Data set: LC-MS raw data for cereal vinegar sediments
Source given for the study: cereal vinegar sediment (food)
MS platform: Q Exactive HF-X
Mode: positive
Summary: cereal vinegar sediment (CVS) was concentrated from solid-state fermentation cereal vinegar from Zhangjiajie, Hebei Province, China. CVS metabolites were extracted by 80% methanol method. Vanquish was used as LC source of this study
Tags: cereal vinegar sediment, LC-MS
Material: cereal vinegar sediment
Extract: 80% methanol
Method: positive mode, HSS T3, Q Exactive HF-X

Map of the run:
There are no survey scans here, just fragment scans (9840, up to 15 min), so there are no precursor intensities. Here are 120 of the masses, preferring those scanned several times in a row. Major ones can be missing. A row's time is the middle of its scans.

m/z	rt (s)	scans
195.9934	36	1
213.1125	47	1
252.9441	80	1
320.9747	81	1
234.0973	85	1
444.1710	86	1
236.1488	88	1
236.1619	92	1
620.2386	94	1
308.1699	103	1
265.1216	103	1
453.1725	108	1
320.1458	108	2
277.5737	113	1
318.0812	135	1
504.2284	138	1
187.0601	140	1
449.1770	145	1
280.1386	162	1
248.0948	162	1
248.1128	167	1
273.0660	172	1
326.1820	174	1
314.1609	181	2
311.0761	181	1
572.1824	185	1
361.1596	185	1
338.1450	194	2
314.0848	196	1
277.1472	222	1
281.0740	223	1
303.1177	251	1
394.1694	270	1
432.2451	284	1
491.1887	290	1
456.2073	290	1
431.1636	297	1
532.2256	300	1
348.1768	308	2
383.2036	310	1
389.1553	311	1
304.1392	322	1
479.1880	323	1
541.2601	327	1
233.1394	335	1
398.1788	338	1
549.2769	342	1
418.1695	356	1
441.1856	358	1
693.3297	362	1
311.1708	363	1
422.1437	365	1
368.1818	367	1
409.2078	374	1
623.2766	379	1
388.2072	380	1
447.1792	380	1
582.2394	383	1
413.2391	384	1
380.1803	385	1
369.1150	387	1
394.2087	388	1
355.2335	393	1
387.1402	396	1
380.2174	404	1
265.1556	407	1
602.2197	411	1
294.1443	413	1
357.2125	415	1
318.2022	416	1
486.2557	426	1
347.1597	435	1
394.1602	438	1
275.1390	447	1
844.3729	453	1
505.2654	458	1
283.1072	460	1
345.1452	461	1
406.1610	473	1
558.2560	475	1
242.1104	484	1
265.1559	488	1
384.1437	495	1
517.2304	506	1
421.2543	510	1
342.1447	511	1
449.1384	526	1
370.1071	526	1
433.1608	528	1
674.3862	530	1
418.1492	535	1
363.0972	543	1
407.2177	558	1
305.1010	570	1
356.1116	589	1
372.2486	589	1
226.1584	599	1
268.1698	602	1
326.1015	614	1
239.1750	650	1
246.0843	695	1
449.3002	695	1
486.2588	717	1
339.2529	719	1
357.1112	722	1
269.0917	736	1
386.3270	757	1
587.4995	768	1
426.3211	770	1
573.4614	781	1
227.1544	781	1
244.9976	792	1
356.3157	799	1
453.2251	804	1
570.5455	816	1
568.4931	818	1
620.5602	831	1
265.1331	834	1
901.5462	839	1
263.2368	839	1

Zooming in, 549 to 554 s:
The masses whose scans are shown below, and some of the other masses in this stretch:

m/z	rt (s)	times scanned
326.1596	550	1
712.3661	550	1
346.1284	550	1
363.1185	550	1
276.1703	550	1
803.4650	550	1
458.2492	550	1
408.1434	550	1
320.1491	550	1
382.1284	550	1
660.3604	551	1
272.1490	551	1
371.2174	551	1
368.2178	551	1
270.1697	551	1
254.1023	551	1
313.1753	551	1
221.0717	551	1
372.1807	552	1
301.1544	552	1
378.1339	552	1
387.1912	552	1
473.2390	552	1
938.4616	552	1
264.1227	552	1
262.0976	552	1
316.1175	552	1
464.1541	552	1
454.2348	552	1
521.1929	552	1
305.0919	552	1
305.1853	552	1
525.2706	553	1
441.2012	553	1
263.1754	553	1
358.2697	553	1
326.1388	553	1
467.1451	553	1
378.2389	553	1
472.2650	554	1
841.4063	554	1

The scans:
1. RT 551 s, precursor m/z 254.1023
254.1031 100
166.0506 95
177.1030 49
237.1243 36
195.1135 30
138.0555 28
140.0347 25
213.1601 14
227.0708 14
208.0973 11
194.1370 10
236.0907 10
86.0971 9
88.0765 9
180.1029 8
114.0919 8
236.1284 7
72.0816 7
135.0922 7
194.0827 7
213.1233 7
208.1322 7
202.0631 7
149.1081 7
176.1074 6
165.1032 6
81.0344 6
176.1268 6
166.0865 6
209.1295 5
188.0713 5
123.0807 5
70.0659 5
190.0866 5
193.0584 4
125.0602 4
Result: Ion C12H16NO5+, likely [M+H]+ of C12H15NO5; structure open.

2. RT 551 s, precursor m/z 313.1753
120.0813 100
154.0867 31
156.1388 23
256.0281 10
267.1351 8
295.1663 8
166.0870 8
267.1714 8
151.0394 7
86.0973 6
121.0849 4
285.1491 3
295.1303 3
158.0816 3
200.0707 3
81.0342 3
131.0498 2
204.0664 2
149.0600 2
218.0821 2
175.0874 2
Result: Ion C15H25N2O5+, likely [M+H]+ of C15H24N2O5; structure open.
Fragment ions: 86.0973 C5H12N+; 120.0813 C8H10N+; 151.0394 C8H7O3+; 154.0867 C8H12NO2+; 156.1388 C9H18NO+; 166.0870 C9H12NO2+; 267.1351 C13H19N2O4+; 267.1714 C14H23N2O3+; 295.1663 C15H23N2O4+

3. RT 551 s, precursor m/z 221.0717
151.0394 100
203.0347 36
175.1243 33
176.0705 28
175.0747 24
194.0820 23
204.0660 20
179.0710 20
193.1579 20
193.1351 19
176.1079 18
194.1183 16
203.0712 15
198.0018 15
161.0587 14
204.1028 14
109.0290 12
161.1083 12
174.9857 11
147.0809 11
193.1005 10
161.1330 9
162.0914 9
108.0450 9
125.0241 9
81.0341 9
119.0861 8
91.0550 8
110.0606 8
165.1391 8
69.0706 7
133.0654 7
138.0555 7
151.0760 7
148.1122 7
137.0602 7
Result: Small ions: 119.0861 C9H11+, 91.0550 C7H7+, 81.0341 C5H5O+, 69.0706 C5H9+.

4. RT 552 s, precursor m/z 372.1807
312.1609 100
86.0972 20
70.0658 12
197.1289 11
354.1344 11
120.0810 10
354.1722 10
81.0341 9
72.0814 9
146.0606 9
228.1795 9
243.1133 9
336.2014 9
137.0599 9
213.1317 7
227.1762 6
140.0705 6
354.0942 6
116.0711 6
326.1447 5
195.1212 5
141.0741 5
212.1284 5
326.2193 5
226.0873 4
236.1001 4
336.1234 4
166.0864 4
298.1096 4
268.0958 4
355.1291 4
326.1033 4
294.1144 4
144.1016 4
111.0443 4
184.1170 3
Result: Candidate ion formulas, none certain: C21H26NO5+, score 0.95. The first would be C21H25NO5 as [M+H]+. If C21H26NO5+: peaks explained: 354.1722 C21H24NO4+, 312.1609 C19H22NO3+, 226.0873 C14H12NO2+, 212.1284 C11H18NO3+, 146.0606 C9H8NO+, 140.0705 C7H10NO2+, 137.0599 C8H9O2+, 120.0810 C8H10N+, 116.0711 C5H10NO2+, 86.0972 C5H12N+, 81.0341 C5H5O+, 72.0814 C4H10N+, 70.0658 C4H8N+. Neutral losses: C2H4O2 to 312.1609.

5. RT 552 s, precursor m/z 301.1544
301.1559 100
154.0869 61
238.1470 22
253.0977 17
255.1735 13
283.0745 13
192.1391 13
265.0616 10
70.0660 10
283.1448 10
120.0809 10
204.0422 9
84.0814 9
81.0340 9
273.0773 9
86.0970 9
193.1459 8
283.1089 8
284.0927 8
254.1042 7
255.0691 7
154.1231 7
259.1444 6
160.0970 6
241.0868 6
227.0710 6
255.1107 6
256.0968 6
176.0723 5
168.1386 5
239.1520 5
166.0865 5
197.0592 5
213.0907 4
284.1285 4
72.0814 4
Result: Ion C17H21N2O3+, likely [M+H]+ of C17H20N2O3; structure open.
Fragment ions: 70.0660 C4H8N+; 72.0814 C4H10N+; 81.0340 C5H5O+; 84.0814 C5H10N+; 86.0970 C5H12N+; 120.0809 C8H10N+; 154.0869 C8H12NO2+; 154.1231 C9H16NO+; 160.0970 C7H14NO3+; 166.0865 C9H12NO2+; 176.0723 C10H10NO2+; 192.1391 C12H18NO+; 227.0710 C14H11O3+; 238.1470 C16H18N2+•; 241.0868 C15H13O3+; 253.0977 C15H13N2O2+; 259.1444 C15H19N2O2+; 283.1448 C17H19N2O2+; 284.1285 C17H18NO3+; 301.1559 C17H21N2O3+ (precursor)

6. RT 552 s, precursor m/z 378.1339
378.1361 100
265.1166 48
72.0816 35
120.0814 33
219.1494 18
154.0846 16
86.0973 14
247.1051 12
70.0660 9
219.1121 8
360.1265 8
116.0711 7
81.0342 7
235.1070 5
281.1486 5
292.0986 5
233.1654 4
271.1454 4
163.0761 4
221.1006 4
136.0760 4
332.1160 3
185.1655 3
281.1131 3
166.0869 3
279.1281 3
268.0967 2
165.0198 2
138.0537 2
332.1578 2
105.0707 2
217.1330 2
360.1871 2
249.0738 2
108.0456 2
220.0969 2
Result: Small ions: 136.0760 C8H10NO+, 120.0814 C8H10N+, 116.0711 C5H10NO2+, 86.0973 C5H12N+, 81.0342 C5H5O+, 72.0816 C4H10N+, 70.0660 C4H8N+. Possible markers: 120.0814 (phenylalanine immonium), 86.0973 (leucine or isoleucine immonium), 70.0660 (proline immonium).

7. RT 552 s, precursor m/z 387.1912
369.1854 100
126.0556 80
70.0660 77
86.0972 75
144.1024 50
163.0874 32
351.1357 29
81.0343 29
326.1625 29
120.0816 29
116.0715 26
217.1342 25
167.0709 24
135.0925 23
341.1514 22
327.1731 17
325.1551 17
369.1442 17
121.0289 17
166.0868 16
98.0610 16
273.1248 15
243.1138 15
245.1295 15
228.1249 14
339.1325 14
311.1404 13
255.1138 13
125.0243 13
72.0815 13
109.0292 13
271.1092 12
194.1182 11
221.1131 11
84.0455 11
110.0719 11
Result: Neutral losses: C2H6O to 341.1514. Small ions: 144.1024 C7H14NO2+, 135.0925 C8H11N2+, 126.0556 C6H8NO2+, 125.0243 C6H5O3+, 120.0816 C8H10N+, 116.0715 C5H10NO2+, 110.0719 C5H8N3+, 109.0292 C6H5O2+, 98.0610 C5H8NO+, 86.0972 C5H12N+, 81.0343 C5H5O+, 72.0815 C4H10N+, 70.0660 C4H8N+. Possible markers: 120.0816 (phenylalanine immonium), 86.0972 (leucine or isoleucine immonium), 70.0660 (proline immonium).

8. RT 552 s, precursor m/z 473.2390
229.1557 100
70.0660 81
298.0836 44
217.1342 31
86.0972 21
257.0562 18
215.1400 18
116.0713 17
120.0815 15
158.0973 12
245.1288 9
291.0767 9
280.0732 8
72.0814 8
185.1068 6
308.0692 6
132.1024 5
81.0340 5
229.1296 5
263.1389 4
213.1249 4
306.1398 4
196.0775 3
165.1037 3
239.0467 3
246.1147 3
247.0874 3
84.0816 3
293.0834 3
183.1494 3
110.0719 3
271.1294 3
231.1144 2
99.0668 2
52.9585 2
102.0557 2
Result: Tentative composition C24H33N4O6+. Another ion of the same compound would help confirm this.
Fragment ions: 70.0660 C4H8N+; 72.0814 C4H10N+; 81.0340 C5H5O+; 86.0972 C5H12N+; 116.0713 C5H10NO2+; 120.0815 C8H10N+; 132.1024 C6H14NO2+; 158.0973 C11H12N+; 215.1400 C10H19N2O3+; 217.1342 C13H17N2O+; 229.1296 C9H17N4O3+; 229.1557 C11H21N2O3+; 245.1288 C14H17N2O2+; 257.0562 C13H9N2O4+; 298.0836 C15H12N3O4+

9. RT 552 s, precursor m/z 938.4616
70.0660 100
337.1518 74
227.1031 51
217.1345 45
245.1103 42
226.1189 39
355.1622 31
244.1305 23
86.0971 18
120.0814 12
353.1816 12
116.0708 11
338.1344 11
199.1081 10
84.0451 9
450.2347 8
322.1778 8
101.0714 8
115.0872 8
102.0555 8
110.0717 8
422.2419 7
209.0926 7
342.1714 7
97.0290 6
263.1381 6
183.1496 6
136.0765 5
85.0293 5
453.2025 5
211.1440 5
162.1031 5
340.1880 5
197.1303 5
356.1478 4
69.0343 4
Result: Small ions: 136.0765 C8H10NO+, 120.0814 C8H10N+, 116.0708 C5H10NO2+, 115.0872 C5H11N2O+, 110.0717 C5H8N3+, 102.0555 C4H8NO2+, 101.0714 C4H9N2O+, 97.0290 C5H5O2+, 86.0971 C5H12N+, 85.0293 C4H5O2+, 84.0451 C4H6NO+, 70.0660 C4H8N+. Possible markers: 86.0971 (leucine or isoleucine immonium), 70.0660 (proline immonium).

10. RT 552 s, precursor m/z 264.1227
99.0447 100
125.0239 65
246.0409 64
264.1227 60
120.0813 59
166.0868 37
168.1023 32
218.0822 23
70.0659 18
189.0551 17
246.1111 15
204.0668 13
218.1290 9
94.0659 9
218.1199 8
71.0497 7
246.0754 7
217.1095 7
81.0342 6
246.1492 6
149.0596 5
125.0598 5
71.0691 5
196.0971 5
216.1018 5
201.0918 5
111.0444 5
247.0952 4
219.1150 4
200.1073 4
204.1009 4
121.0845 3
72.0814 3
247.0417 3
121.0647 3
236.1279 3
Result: Tentatively 2-(4-oxopentanoylamino)-3-phenylpropanoic acid, CC(=O)CCC(=O)NC(Cc1ccccc1)C(=O)O or a related isomer (C14H17NO4, [M+H]+).
Fragment ions: 70.0659 C4H8N+; 71.0497 C4H7O+; 81.0342 C5H5O+; 94.0659 C6H8N+; 99.0447 C5H7O2+; 111.0444 C6H7O2+; 120.0813 C8H10N+; 125.0239 C6H5O3+; 125.0598 C7H9O2+; 149.0596 C9H9O2+; 166.0868 C9H12NO2+; 168.1023 C9H14NO2+; 189.0551 C11H9O3+; 196.0971 C10H14NO3+; 201.0918 C13H13O2+; 204.0668 C11H10NO3+; 218.0822 C12H12NO3+; 264.1227 C14H18NO4+ (precursor)
Possible structures for C14H17NO4 [M+H]+ (probability): 2-(4-oxopentanoylamino)-3-phenylpropanoic acid, CC(=O)CCC(=O)NC(Cc1ccccc1)C(=O)O, p=0.29; none of these, p=0.71

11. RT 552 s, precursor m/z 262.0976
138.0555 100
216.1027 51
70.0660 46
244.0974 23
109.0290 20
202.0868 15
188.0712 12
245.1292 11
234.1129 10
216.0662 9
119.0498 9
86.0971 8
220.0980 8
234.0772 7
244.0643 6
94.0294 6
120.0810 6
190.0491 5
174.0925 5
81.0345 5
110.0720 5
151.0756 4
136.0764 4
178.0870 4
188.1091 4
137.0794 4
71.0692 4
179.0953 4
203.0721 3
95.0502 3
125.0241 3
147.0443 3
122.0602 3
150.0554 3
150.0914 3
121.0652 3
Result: Small ions: 138.0555 C7H8NO2+, 120.0810 C8H10N+, 109.0290 C6H5O2+, 94.0294 C5H4NO+, 86.0971 C5H12N+, 70.0660 C4H8N+. Possible markers: 70.0660 (proline immonium).

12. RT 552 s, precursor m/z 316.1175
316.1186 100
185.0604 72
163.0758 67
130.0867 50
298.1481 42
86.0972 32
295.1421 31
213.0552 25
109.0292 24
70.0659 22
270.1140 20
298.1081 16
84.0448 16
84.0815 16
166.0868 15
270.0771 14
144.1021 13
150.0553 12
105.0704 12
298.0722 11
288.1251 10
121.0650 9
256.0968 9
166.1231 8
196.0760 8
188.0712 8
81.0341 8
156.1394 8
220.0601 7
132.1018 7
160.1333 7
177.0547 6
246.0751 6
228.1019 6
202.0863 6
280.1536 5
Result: Tentative composition C17H18NO5+.
Fragment ions: 70.0659 C4H8N+; 81.0341 C5H5O+; 84.0448 C4H6NO+; 84.0815 C5H10N+; 86.0972 C5H12N+; 105.0704 C8H9+; 109.0292 C6H5O2+; 121.0650 C8H9O+; 130.0867 C6H12NO2+; 150.0553 C8H8NO2+; 163.0758 C10H11O2+; 166.0868 C9H12NO2+; 177.0547 C10H9O3+; 185.0604 C12H9O2+; 188.0712 C11H10NO2+; 196.0760 C13H10NO+; 202.0863 C12H12NO2+; 213.0552 C13H9O3+; 270.0771 C15H12NO4+; 270.1140 C16H16NO3+; 288.1251 C16H18NO4+; 298.1081 C17H16NO4+; 316.1186 C17H18NO5+ (precursor)

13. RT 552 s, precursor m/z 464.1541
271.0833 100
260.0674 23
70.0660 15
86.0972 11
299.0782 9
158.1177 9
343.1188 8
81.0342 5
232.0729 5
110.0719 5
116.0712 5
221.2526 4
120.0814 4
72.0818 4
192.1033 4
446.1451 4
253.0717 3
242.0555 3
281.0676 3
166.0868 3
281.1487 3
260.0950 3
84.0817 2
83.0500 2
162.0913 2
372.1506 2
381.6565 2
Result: Small ions: 86.0972 C5H12N+, 81.0342 C5H5O+, 70.0660 C4H8N+.

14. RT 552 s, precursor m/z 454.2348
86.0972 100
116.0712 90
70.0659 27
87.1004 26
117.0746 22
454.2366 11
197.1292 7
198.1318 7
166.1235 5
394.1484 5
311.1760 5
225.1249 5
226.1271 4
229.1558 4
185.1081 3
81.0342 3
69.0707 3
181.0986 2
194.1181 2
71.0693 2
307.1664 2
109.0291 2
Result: Small ions: 166.1235 C10H16NO+, 116.0712 C5H10NO2+, 86.0972 C5H12N+, 70.0659 C4H8N+. Possible markers: 86.0972 (leucine or isoleucine immonium), 70.0659 (proline immonium).

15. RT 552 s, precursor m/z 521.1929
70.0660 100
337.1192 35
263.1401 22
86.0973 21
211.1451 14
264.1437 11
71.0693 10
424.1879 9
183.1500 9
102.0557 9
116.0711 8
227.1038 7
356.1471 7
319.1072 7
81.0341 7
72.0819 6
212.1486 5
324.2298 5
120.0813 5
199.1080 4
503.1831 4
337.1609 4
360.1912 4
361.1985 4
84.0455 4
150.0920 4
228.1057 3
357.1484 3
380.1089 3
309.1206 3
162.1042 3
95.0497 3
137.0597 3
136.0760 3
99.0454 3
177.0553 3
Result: Small ions: 116.0711 C5H10NO2+, 102.0557 C4H8NO2+, 86.0973 C5H12N+, 81.0341 C5H5O+, 70.0660 C4H8N+. Possible markers: 86.0973 (leucine or isoleucine immonium), 70.0660 (proline immonium).

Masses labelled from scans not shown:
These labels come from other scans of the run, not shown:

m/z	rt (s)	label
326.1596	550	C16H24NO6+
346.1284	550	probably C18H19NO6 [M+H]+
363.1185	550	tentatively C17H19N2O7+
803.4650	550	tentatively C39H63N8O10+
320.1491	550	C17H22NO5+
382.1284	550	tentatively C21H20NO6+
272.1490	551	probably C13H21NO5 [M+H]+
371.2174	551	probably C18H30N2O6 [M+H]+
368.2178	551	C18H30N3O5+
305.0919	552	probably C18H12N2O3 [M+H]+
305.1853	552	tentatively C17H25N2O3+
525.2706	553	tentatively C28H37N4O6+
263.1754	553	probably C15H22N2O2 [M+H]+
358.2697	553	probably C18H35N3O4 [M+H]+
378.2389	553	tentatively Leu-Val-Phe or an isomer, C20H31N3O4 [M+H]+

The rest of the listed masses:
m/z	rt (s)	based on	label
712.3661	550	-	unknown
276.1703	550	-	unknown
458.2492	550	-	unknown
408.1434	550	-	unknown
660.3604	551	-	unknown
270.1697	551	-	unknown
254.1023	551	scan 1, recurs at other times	probably C12H15NO5 [M+H]+ (perhaps background, or a peak's tail)
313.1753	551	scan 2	probably C15H24N2O5 [M+H]+
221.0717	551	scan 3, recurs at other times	unknown (perhaps background, or a peak's tail)
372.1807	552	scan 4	unknown
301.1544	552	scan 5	probably C17H20N2O3 [M+H]+
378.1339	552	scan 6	unknown
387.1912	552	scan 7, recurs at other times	unknown (perhaps background, or a peak's tail)
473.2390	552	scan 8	tentatively C24H33N4O6+
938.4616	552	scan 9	unknown
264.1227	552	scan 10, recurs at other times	tentatively 2-(4-oxopentanoylamino)-3-phenylpropanoic acid or an isomer, C14H17NO4 [M+H]+ (perhaps background, or a peak's tail)
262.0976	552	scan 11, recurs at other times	unknown (perhaps background, or a peak's tail)
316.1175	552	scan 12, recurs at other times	tentatively C17H18NO5+ (perhaps background, or a peak's tail)
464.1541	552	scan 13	unknown
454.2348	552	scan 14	unknown
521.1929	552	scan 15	unknown
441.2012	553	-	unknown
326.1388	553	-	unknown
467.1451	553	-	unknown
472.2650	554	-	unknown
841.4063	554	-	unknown